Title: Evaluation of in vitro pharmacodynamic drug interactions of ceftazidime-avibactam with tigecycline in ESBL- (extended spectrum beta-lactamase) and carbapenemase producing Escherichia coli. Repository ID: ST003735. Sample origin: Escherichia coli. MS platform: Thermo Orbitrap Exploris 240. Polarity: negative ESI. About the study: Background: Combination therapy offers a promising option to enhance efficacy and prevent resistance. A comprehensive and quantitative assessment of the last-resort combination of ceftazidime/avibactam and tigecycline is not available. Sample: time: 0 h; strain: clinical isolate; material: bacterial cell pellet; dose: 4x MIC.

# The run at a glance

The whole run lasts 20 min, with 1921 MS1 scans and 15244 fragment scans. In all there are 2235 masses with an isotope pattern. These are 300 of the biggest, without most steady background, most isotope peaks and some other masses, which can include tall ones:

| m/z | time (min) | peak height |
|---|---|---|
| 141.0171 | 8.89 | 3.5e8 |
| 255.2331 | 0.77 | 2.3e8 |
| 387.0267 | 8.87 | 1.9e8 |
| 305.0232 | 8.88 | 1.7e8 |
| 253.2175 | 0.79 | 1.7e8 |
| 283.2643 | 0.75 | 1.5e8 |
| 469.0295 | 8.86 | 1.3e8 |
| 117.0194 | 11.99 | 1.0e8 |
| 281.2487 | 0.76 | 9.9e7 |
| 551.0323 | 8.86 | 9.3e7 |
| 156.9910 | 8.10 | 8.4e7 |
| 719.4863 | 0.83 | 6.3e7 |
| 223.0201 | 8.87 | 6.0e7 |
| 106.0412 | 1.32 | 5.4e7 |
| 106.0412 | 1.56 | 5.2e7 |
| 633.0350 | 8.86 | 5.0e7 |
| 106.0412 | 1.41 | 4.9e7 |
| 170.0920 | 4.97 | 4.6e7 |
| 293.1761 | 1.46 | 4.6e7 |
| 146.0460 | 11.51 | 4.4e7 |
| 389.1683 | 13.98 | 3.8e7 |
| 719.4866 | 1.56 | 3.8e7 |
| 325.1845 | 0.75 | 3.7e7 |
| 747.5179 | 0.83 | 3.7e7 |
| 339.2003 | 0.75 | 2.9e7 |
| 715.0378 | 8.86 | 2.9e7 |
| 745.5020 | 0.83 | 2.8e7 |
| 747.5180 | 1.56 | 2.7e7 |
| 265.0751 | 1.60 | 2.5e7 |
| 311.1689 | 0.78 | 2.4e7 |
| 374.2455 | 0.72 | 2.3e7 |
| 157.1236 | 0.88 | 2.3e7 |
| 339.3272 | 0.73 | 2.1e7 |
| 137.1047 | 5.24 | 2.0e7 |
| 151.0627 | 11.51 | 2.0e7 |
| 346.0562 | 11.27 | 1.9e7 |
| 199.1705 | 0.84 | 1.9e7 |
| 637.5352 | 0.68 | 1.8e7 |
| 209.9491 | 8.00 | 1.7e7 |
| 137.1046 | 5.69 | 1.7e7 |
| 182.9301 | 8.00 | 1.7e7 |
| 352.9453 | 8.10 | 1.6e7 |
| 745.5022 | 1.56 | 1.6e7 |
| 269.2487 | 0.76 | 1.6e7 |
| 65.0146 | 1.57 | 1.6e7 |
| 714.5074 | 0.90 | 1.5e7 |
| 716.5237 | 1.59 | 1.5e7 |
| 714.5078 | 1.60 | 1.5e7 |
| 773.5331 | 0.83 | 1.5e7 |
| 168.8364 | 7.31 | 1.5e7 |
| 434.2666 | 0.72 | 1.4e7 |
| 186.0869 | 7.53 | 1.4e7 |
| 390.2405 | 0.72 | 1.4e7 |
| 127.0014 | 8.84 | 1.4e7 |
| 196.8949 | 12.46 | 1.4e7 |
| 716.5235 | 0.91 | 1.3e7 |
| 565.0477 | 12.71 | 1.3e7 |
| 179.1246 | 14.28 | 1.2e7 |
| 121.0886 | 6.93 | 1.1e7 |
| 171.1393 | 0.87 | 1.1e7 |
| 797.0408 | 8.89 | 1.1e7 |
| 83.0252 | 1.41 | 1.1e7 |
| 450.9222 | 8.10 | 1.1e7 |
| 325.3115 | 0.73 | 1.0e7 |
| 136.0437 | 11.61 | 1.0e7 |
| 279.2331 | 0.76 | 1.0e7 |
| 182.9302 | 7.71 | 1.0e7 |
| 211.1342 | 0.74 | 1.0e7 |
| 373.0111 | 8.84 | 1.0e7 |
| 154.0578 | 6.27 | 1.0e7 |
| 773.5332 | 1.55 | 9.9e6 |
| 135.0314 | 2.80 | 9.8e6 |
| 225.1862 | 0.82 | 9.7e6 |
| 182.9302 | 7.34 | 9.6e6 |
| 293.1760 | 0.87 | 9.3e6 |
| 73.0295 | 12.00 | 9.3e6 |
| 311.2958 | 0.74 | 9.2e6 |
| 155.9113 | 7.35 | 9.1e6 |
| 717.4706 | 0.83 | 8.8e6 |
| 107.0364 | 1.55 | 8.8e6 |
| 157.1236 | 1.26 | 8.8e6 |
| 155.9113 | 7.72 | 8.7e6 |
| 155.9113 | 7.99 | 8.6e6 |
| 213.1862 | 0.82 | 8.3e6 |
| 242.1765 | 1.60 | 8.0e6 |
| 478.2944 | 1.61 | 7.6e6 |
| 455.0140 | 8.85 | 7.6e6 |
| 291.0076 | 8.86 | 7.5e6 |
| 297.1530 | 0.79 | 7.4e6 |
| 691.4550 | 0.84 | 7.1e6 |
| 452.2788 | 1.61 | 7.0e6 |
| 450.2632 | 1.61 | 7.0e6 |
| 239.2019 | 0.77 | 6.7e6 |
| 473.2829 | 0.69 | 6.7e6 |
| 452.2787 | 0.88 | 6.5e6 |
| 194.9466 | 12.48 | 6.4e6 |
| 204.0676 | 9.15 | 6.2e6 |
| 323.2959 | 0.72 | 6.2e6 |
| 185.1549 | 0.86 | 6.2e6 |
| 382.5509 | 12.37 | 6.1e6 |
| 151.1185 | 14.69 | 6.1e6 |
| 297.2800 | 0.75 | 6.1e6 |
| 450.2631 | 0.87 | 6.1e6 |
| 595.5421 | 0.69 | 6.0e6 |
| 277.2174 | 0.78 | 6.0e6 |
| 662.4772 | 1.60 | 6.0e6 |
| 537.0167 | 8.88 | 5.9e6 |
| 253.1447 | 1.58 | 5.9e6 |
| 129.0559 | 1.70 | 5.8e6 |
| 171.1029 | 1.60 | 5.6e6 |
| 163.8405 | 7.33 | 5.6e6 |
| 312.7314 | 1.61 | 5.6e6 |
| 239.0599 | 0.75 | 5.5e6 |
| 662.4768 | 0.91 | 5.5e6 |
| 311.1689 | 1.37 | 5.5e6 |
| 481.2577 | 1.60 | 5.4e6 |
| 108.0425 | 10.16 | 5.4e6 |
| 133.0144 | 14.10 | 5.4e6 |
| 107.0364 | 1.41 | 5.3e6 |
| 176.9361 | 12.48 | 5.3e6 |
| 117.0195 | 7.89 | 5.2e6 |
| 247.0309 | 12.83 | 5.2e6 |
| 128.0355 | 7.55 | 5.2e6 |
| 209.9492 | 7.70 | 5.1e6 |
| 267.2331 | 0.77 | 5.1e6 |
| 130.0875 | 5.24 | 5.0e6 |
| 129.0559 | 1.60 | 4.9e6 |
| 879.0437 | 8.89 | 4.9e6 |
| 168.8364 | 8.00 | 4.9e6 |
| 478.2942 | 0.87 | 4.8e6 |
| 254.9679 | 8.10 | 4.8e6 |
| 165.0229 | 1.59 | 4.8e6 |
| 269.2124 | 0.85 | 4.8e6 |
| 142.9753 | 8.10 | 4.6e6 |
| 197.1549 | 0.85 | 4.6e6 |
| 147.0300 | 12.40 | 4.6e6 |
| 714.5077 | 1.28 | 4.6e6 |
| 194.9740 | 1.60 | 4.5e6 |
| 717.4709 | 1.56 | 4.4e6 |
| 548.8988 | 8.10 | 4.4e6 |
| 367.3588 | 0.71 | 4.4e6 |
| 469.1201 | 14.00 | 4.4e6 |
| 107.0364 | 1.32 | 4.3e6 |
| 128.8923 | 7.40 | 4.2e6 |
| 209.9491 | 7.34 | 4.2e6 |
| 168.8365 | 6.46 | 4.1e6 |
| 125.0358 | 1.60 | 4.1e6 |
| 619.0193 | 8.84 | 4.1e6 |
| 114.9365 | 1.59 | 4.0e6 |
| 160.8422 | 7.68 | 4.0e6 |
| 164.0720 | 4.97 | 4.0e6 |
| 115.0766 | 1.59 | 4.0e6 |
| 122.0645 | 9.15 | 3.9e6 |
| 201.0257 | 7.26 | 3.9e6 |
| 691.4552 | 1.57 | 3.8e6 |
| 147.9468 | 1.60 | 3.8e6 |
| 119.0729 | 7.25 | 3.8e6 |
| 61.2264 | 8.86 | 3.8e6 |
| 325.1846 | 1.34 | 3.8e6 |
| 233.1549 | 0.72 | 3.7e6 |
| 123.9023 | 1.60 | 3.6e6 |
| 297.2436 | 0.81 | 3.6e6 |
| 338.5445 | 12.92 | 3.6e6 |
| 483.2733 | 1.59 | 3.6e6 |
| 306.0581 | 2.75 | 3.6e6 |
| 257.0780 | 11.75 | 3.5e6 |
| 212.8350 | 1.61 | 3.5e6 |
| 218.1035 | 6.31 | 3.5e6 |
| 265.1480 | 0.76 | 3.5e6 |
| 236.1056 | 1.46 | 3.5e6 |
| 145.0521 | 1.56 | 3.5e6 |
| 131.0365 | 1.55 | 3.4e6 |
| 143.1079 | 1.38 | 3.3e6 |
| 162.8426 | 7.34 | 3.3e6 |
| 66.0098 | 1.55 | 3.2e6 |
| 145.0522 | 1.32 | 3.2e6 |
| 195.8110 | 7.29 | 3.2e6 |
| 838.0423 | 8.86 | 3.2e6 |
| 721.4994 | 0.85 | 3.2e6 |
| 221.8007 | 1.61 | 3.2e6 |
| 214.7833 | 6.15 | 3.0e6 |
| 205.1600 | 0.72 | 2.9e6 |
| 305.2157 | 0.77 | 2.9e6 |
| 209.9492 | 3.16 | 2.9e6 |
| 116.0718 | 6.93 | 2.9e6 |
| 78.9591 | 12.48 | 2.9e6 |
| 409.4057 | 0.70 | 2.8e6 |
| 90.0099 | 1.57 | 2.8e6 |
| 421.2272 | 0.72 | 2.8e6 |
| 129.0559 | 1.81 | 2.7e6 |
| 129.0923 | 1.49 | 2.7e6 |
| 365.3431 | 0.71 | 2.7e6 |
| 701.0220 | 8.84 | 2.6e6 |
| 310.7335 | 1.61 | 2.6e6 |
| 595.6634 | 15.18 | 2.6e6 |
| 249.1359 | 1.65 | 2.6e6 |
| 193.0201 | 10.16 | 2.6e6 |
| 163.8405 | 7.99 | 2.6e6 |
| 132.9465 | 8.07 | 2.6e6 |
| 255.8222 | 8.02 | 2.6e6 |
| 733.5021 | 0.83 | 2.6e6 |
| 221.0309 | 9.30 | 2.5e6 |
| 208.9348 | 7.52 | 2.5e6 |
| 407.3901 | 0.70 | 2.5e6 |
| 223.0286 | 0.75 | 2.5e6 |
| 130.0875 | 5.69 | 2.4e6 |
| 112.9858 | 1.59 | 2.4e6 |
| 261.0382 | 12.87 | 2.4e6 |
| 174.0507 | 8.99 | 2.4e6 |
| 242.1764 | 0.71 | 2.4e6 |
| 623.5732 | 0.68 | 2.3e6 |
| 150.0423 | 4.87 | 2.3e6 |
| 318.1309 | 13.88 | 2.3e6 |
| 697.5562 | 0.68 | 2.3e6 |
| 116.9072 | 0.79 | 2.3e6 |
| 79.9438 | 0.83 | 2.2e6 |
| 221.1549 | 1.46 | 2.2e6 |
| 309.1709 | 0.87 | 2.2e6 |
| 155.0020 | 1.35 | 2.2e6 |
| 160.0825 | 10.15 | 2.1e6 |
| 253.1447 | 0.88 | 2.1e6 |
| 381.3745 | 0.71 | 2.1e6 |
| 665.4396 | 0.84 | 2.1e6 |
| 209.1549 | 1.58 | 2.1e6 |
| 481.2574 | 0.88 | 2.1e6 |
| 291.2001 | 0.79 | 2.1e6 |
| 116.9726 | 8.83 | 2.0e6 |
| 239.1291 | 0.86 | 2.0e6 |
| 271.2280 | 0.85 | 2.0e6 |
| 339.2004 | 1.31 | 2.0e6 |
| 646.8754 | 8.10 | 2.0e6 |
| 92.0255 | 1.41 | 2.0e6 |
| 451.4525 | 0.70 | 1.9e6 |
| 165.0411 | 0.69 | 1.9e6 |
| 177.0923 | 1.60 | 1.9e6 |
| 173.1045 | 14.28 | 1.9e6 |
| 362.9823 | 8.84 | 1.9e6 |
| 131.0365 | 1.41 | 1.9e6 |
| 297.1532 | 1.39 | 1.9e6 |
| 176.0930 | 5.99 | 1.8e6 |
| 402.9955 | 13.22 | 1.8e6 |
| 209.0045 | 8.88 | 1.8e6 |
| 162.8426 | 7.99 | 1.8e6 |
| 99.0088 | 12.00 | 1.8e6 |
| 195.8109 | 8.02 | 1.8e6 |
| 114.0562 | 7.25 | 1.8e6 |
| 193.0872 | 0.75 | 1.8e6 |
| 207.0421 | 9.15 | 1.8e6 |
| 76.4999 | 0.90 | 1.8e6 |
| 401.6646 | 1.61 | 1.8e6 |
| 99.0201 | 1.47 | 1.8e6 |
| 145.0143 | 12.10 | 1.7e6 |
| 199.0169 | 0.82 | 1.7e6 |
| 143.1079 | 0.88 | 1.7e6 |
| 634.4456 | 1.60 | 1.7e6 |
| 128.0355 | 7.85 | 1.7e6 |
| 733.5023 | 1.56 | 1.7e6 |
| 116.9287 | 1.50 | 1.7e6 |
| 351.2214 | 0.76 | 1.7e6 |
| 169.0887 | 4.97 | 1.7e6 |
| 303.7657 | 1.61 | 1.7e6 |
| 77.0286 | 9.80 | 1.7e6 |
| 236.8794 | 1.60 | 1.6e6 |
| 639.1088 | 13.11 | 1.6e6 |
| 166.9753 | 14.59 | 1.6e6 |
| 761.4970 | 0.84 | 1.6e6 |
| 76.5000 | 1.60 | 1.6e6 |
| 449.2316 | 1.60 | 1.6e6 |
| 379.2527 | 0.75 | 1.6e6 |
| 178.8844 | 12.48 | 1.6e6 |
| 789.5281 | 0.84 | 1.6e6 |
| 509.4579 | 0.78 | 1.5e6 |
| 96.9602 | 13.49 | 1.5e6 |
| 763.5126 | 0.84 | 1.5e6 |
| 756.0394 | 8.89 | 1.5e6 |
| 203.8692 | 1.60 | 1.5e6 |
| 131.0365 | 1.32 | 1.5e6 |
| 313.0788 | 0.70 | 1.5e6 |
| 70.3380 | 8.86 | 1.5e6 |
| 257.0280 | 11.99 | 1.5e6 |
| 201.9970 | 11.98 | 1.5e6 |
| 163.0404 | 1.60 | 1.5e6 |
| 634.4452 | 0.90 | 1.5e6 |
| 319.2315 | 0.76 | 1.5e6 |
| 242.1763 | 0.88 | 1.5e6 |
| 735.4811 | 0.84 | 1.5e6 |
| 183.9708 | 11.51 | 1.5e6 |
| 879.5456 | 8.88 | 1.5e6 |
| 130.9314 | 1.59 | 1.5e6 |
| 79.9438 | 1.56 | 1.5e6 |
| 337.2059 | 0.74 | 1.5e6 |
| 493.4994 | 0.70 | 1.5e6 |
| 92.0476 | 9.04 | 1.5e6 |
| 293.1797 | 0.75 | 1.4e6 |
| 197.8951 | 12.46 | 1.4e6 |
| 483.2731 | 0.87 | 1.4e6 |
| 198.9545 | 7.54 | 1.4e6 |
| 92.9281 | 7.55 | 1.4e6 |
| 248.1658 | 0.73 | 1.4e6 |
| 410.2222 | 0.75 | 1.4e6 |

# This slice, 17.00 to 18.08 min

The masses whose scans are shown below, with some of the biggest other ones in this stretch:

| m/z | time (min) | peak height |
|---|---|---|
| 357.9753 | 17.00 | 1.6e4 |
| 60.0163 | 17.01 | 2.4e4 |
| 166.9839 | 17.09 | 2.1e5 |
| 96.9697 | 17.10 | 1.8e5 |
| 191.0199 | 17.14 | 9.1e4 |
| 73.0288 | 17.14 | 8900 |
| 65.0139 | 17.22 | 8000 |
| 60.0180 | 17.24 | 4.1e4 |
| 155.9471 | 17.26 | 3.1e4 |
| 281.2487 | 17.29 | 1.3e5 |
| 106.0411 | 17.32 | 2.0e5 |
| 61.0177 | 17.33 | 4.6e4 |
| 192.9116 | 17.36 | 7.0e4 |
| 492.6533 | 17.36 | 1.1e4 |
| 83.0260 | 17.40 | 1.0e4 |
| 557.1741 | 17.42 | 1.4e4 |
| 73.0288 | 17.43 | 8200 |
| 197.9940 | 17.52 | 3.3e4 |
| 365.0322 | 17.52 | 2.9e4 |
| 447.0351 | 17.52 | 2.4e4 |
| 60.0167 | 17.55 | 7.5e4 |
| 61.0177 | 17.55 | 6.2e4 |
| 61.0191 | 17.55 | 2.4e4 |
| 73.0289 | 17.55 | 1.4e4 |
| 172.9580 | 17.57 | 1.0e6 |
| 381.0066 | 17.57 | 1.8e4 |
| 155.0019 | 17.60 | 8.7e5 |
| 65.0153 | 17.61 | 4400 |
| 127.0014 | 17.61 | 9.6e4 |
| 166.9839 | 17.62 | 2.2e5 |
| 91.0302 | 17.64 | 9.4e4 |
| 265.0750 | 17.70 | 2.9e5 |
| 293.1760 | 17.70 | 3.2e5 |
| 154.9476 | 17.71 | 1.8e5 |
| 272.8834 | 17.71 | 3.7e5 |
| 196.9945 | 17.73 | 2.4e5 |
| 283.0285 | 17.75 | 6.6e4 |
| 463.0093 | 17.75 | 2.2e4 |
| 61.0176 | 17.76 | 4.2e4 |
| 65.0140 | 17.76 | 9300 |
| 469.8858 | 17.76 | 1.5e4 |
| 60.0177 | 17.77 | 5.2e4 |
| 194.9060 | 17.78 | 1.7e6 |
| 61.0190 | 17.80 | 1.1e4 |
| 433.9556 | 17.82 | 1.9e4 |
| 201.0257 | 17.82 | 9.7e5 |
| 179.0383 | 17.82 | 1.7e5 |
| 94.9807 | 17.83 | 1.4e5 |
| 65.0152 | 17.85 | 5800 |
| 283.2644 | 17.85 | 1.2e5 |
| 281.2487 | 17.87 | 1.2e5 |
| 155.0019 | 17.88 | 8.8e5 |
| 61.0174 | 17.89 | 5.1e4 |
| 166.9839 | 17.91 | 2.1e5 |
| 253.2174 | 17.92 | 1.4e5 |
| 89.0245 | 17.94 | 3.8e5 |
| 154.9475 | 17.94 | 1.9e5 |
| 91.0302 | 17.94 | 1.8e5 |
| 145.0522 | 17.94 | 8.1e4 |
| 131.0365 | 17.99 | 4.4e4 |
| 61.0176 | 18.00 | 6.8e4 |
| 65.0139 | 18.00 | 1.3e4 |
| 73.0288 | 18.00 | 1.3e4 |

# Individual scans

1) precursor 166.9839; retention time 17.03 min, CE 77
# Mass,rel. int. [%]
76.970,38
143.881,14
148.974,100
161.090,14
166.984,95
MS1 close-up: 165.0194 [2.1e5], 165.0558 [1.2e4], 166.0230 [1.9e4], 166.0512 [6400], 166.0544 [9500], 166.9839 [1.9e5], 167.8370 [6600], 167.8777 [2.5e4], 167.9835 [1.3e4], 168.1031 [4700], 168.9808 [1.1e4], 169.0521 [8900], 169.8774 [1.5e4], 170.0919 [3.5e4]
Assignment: Reads as inorganic or metal-containing ion.

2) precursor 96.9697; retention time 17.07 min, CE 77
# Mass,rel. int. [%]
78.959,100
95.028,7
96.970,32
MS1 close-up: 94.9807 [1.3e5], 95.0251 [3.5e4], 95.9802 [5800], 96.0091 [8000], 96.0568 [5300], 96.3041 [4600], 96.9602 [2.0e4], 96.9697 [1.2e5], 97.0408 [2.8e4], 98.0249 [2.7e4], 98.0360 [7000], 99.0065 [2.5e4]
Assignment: Ion formula probably CH2ClO3-. A better scan would help confirm this.
Candidates for CH3ClO3 [M-H]-, with the chance of each: chloromethanetriol, OC(O)(O)Cl: 0.21; chloro(trioxidanyl)methane, OOOCCl: 0.03; not listed: 0.76
Peak assignments: 96.970 CH2ClO3- (precursor); 78.959 CClO2-

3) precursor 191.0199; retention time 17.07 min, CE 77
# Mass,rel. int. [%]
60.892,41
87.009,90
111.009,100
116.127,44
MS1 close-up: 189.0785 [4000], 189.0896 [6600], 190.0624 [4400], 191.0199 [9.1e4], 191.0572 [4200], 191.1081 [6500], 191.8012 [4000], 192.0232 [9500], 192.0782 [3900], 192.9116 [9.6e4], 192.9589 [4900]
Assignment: [M-H]- of C6H8O7; probably Citric acid, O=C(O)CC(O)(CC(=O)O)C(=O)O or a near isomer.
Candidates for C6H8O7 [M-H]-, with the chance of each: Citric acid, O=C(O)CC(O)(CC(=O)O)C(=O)O: 0.48; 2-(dioxiran-3-ylmethyl)-2-hydroxybutanedioic acid, O=C(O)CC(O)(CC1OO1)C(=O)O: 0.13; 4,5-dehydro-glucuronic acid, O=C(O)C1=C(O)C(O)C(O)C(O)O1: 0.06; not listed: 0.33
Peak assignments: 111.009 C5H3O3-; 87.009 C3H3O3-

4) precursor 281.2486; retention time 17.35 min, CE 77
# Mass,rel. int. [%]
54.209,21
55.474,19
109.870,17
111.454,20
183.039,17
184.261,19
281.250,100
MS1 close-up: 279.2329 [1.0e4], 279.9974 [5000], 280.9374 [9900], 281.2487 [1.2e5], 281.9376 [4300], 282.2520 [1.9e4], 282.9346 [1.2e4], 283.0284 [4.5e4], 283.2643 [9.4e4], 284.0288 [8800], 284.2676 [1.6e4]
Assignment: The ion is C18H33O2-. A better scan would help confirm this. Some main peaks are unassigned, so the spectrum may be mixed.

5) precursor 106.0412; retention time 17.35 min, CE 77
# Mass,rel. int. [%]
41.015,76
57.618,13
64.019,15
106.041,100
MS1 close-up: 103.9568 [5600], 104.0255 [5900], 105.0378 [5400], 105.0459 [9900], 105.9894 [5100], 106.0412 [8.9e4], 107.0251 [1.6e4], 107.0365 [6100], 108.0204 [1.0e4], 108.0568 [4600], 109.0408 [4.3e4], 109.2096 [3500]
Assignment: The ion is C5H4N3-.
Peak assignments: 106.041 C5H4N3- (precursor); 64.019 C4H2N-

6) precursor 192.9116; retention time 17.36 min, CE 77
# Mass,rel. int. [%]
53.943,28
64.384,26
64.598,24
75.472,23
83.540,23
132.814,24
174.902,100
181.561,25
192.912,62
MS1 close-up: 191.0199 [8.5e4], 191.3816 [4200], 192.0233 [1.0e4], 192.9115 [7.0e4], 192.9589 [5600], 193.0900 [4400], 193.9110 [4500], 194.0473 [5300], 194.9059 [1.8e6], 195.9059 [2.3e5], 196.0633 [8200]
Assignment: Reads as inorganic or metal-containing ion. A better scan would help confirm this.

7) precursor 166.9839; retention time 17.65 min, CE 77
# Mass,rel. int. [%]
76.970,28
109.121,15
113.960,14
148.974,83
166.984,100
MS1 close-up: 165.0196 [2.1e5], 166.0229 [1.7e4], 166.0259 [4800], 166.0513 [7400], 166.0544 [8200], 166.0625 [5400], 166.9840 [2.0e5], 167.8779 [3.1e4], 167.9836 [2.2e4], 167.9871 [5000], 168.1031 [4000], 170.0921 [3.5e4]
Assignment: Reads as inorganic or metal-containing ion.

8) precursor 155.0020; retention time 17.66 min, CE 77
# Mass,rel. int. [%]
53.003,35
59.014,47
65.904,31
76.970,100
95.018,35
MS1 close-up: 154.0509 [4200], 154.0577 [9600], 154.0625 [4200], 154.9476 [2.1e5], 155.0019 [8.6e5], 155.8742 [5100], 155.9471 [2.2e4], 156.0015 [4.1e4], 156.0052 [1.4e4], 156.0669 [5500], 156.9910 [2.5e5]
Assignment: Ion formula probably C3H7O5S-.
Peak assignments: 76.970 CHO2S-; 59.014 C2H3O2-; 53.003 C3HO-

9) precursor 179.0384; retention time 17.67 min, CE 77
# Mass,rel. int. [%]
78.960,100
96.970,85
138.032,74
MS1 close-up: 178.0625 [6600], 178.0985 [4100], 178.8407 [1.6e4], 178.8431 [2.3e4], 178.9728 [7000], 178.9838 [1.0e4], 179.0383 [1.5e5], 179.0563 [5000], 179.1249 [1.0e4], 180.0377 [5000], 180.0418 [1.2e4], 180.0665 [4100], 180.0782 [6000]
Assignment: Reads as inorganic or metal-containing ion. A better scan would help confirm this.

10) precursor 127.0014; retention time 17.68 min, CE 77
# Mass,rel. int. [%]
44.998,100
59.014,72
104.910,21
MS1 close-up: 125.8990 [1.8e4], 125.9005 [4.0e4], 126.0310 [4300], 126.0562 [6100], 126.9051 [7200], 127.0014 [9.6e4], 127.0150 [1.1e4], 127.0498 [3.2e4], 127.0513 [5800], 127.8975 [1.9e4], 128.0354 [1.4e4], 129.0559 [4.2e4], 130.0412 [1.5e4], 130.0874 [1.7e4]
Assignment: Likely salt cluster ion: C3H4O4Na-. A better scan would help confirm this.

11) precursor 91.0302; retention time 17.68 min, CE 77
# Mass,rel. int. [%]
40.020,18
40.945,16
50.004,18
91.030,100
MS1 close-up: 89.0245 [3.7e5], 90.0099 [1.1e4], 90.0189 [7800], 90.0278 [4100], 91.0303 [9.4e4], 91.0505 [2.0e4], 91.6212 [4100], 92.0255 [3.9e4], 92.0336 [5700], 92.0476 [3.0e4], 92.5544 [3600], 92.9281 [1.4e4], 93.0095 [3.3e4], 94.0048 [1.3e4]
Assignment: The ion is C5H3N2-.

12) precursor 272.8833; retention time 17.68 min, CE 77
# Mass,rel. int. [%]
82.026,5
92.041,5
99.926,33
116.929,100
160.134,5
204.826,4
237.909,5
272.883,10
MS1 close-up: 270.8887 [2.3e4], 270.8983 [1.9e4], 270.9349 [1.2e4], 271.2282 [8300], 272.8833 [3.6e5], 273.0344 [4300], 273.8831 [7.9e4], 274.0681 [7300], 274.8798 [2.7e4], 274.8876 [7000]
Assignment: Reads as inorganic or metal-containing ion. A better scan would help confirm this.

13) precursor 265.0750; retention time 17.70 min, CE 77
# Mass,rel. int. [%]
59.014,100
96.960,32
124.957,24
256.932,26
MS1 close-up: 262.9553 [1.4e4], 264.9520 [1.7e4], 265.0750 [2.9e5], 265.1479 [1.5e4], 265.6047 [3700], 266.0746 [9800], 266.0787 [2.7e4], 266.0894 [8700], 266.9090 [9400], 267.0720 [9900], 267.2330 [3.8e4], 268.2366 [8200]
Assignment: Ion formula probably C10H17O6S-. A better scan would help confirm this.
Peak assignments: 96.960 HO4S-; 59.014 C2H3O2-

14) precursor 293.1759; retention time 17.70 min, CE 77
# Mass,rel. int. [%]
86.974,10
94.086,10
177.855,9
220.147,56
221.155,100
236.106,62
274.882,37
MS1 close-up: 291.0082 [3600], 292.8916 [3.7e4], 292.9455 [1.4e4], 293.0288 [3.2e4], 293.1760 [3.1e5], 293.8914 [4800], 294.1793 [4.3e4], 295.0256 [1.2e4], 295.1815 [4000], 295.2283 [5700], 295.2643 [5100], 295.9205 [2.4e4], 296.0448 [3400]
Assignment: Candidate ion formulas, none certain: C17H25O4-, score 0.85.

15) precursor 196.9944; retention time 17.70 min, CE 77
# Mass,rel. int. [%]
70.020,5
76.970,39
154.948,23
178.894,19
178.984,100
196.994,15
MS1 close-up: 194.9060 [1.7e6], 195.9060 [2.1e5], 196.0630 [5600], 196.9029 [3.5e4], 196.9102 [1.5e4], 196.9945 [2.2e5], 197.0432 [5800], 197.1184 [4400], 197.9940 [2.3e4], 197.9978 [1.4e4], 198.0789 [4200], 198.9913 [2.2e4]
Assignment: Reads as inorganic or metal-containing ion.

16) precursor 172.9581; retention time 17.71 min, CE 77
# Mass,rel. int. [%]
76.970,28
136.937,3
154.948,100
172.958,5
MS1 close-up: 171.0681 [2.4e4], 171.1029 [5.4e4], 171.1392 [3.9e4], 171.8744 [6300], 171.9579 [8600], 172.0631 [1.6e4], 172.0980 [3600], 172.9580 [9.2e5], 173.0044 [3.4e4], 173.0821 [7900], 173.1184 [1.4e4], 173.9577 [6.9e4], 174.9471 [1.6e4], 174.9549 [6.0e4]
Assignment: Ion formula probably C2H5O5S2-. This ion alone may not settle the call.
Peak assignments: 172.958 C2H5O5S2- (precursor); 154.948 C2H3O4S2-; 76.970 CHO2S-

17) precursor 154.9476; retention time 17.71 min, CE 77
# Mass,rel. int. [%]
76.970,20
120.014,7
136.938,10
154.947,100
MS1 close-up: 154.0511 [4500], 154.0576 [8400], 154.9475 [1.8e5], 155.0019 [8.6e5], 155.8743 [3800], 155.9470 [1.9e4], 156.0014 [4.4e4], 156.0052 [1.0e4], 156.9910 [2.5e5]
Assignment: Ion formula probably C2H3O4S2-. A better scan would help confirm this. The spectrum may be mixed.
Peak assignments: 154.947 C2H3O4S2- (precursor); 136.938 C2HO3S2-; 76.970 CHO2S-

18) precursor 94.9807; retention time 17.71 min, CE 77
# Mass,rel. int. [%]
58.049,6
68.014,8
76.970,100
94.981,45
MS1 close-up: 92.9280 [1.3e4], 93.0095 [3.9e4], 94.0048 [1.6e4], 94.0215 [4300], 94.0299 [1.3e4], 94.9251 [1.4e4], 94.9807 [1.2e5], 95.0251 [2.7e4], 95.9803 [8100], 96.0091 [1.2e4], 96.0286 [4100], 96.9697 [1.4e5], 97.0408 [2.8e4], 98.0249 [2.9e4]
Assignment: Ion CH3O3S-, likely [M-H]- of CH4O3S; structure open. A better scan would help confirm this.
Candidates for CH4O3S [M-H]-, with the chance of each: Methanesulfonic acid, CS(=O)(=O)O: 0.29; C=S(=O)(O)O: 0.05; not listed: 0.66
Peak assignments: 94.981 CH3O3S- (precursor); 76.970 CHO2S-

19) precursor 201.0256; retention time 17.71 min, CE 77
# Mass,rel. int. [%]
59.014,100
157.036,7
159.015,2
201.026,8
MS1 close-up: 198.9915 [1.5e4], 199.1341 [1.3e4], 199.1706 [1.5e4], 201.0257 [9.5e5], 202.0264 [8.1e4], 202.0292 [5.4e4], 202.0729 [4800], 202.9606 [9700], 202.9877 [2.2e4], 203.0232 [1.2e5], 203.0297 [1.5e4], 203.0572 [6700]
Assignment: Candidate ion formulas, none certain: C5H13O4S2-, score 0.11.

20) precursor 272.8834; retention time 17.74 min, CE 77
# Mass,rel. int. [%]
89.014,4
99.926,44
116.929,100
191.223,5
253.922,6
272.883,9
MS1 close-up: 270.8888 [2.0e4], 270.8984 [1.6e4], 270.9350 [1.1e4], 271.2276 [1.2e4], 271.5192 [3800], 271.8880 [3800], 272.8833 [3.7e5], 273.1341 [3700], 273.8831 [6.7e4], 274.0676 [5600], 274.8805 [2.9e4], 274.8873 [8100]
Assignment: Reads as inorganic or metal-containing ion.

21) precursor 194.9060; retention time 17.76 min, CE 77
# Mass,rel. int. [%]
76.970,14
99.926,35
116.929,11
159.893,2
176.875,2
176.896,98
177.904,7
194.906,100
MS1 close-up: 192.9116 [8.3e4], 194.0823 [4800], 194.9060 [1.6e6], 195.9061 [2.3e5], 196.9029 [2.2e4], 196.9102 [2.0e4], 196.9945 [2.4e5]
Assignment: Reads as inorganic or metal-containing ion.

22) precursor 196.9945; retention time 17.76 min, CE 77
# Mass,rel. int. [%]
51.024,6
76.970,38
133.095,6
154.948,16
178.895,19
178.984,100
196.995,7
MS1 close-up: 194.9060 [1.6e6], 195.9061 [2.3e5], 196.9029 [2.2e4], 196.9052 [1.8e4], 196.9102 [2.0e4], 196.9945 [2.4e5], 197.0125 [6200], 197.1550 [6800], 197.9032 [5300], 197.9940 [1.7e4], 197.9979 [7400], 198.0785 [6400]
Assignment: Reads as inorganic or metal-containing ion.

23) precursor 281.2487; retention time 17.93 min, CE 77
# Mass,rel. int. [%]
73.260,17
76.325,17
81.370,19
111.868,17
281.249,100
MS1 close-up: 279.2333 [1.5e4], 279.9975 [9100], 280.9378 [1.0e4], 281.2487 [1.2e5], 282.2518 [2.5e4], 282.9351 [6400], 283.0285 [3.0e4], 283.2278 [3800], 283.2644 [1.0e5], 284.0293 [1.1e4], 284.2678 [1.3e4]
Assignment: The ion is C18H33O2-. A better scan would help confirm this.

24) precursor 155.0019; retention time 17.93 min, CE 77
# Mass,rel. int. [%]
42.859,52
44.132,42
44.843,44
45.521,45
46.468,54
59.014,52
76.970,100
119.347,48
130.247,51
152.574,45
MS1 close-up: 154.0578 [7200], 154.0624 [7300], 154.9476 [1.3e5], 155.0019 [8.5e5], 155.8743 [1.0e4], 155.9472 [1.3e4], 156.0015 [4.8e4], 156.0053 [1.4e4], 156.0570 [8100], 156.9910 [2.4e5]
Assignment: Ion formula probably C3H7O5S-.

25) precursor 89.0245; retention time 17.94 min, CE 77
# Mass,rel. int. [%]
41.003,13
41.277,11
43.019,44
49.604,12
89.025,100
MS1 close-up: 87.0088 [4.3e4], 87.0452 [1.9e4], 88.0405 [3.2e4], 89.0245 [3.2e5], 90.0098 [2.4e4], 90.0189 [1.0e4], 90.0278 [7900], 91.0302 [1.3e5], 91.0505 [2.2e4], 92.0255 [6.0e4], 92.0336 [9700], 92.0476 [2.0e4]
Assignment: The ion is C3H5O3-.
Peak assignments: 89.025 C3H5O3- (precursor); 43.019 C2H3O-; 41.003 C2HO-

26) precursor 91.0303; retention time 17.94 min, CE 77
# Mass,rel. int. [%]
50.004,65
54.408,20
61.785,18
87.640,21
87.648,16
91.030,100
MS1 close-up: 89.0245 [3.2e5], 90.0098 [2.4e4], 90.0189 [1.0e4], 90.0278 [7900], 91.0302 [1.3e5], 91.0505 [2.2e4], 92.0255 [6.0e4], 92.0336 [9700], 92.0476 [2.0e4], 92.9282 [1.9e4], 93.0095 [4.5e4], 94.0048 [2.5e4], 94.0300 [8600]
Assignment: The ion is C5H3N2-. A better scan would help confirm this.

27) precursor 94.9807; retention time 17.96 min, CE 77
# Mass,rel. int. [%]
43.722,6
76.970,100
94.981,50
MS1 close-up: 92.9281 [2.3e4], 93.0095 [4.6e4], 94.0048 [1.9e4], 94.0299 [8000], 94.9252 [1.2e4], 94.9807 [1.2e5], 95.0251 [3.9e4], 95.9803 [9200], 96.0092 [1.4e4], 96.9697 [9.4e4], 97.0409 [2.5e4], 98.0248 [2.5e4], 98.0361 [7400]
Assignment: The ion is CH3O3S-. A better scan would help confirm this.
Candidates for CH4O3S [M-H]-, with the chance of each: Methanesulfonic acid, CS(=O)(=O)O: 0.26; C=S(=O)(O)O: 0.06; hydroxymethanesulfinic acid, O=S(O)CO: 0.03; not listed: 0.65
Peak assignments: 94.981 CH3O3S- (precursor); 76.970 CHO2S-

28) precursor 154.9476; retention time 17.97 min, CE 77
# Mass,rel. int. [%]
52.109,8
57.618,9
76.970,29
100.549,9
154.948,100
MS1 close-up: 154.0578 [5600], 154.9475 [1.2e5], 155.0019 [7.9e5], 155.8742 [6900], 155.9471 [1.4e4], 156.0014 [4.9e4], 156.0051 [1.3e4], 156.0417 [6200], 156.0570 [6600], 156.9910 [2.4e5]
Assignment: Ion formula probably C2H3O4S2-. A better scan would help confirm this. The spectrum may be mixed.
Peak assignments: 154.948 C2H3O4S2- (precursor); 76.970 CHO2S-

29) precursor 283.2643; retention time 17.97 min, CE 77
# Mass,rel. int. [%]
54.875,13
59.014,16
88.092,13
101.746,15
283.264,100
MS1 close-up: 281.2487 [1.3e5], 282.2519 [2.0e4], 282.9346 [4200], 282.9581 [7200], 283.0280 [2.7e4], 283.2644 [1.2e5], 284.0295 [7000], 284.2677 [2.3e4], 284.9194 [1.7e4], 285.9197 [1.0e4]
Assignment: The ion is C18H35O2-. A better scan would help confirm this.

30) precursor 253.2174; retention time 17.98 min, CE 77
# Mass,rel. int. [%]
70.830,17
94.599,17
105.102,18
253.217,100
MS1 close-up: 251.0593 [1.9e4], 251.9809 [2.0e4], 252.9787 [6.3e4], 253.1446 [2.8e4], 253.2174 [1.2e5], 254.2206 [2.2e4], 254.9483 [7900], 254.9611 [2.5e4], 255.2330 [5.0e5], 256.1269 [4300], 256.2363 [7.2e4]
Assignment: The ion is C16H29O2-. A better scan would help confirm this.

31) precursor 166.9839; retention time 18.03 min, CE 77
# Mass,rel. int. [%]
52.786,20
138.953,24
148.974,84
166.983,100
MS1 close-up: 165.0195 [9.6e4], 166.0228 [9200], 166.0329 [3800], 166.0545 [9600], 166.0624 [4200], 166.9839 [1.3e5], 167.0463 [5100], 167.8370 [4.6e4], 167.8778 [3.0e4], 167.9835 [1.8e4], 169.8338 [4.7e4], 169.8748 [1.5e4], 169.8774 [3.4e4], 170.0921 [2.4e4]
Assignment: Ion formula probably C4H7O3S2-. A better scan would help confirm this.
Peak assignments: 166.983 C4H7O3S2- (precursor); 148.974 C4H5O2S2-; 138.953 C2H3O3S2-

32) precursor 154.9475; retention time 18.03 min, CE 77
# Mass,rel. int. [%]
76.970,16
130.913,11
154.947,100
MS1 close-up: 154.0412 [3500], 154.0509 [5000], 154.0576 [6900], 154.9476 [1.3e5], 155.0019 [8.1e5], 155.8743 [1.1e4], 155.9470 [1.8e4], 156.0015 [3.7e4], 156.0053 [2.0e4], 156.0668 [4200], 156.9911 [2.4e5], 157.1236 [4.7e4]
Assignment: Ion formula probably C2H3O4S2-. A better scan would help confirm this. The spectrum may be mixed.
Peak assignments: 154.947 C2H3O4S2- (precursor); 76.970 CHO2S-

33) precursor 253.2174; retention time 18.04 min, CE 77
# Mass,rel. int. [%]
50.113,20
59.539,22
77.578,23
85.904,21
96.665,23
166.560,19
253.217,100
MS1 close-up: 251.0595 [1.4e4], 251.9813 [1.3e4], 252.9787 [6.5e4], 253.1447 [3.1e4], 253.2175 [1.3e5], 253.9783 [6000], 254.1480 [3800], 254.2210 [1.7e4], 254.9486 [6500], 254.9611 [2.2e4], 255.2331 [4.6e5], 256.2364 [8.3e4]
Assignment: The ion is C16H29O2-. A better scan would help confirm this. Some main peaks are unassigned, so the spectrum may be mixed.

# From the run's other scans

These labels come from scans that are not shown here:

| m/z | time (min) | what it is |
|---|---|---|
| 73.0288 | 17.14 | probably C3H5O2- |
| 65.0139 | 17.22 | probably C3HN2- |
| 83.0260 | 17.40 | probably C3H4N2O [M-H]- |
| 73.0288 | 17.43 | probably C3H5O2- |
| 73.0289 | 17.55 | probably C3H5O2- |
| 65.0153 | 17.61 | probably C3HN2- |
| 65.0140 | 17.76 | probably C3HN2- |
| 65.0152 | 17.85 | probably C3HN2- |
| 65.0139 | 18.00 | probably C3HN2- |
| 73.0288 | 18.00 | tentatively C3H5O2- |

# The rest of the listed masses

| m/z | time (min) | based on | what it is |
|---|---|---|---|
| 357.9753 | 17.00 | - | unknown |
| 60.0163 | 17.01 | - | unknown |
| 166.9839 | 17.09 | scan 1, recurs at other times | probably an inorganic or metal-containing ion (perhaps background, or a peak's tail) |
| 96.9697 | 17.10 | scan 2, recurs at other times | tentatively CH2ClO3- (perhaps background, or a peak's tail) |
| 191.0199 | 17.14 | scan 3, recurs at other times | likely Citric acid or an isomer, C6H8O7 [M-H]- (perhaps background, or a peak's tail) |
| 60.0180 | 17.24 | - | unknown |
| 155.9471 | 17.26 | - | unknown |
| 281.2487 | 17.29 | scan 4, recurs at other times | probably C18H33O2- (the spectrum may be mixed) (perhaps background, or a peak's tail) |
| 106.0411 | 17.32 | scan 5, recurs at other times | C5H4N3- (perhaps background, or a peak's tail) |
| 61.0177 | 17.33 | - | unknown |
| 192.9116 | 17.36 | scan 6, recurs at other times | probably an inorganic or metal-containing ion (perhaps background, or a peak's tail) |
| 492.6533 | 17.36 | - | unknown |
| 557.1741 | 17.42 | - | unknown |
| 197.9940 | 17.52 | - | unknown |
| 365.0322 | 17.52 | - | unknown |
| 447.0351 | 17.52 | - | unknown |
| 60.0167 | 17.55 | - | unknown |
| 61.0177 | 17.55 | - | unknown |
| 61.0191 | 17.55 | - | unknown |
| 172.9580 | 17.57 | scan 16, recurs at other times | tentatively C2H5O5S2- (perhaps background, or a peak's tail) |
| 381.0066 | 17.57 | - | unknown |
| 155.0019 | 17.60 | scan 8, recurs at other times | tentatively C3H7O5S- (perhaps background, or a peak's tail) |
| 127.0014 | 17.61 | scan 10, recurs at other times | probably a salt cluster ion (perhaps background, or a peak's tail) |
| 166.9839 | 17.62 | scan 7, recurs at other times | probably an inorganic or metal-containing ion (perhaps background, or a peak's tail) |
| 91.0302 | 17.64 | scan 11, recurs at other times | probably C5H3N2- (perhaps background, or a peak's tail) |
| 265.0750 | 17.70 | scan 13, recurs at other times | tentatively C10H17O6S- (perhaps background, or a peak's tail) |
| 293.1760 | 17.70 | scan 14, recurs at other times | unknown (perhaps background, or a peak's tail) |
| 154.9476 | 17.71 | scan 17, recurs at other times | tentatively C2H3O4S2- (the spectrum may be mixed) (perhaps background, or a peak's tail) |
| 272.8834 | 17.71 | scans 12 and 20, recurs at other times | probably an inorganic or metal-containing ion (perhaps background, or a peak's tail) |
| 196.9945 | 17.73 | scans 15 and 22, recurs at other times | probably an inorganic or metal-containing ion (perhaps background, or a peak's tail) |
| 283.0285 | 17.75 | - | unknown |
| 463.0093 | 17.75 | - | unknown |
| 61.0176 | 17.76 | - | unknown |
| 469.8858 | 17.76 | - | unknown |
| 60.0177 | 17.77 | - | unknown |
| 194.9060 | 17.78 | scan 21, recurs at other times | probably an inorganic or metal-containing ion (perhaps background, or a peak's tail) |
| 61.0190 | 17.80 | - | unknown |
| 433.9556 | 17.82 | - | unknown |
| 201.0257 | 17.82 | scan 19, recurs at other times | unknown (perhaps background, or a peak's tail) |
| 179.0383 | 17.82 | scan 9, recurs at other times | probably an inorganic or metal-containing ion (perhaps background, or a peak's tail) |
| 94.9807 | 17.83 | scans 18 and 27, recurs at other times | probably CH4O3S [M-H]- (perhaps background, or a peak's tail) |
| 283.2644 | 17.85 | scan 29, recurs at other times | probably C18H35O2- (perhaps background, or a peak's tail) |
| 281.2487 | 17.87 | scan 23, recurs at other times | probably C18H33O2- (perhaps background, or a peak's tail) |
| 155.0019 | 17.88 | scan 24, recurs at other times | tentatively C3H7O5S- (perhaps background, or a peak's tail) |
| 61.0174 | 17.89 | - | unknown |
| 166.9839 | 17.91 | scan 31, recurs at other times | tentatively C4H7O3S2- (perhaps background, or a peak's tail) |
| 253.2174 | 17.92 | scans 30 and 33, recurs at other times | probably C16H29O2- (perhaps background, or a peak's tail) |
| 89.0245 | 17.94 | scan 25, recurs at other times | C3H5O3- (perhaps background, or a peak's tail) |
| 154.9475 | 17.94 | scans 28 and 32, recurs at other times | tentatively C2H3O4S2- (the spectrum may be mixed) (perhaps background, or a peak's tail) |
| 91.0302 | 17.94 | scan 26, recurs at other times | probably C5H3N2- (perhaps background, or a peak's tail) |
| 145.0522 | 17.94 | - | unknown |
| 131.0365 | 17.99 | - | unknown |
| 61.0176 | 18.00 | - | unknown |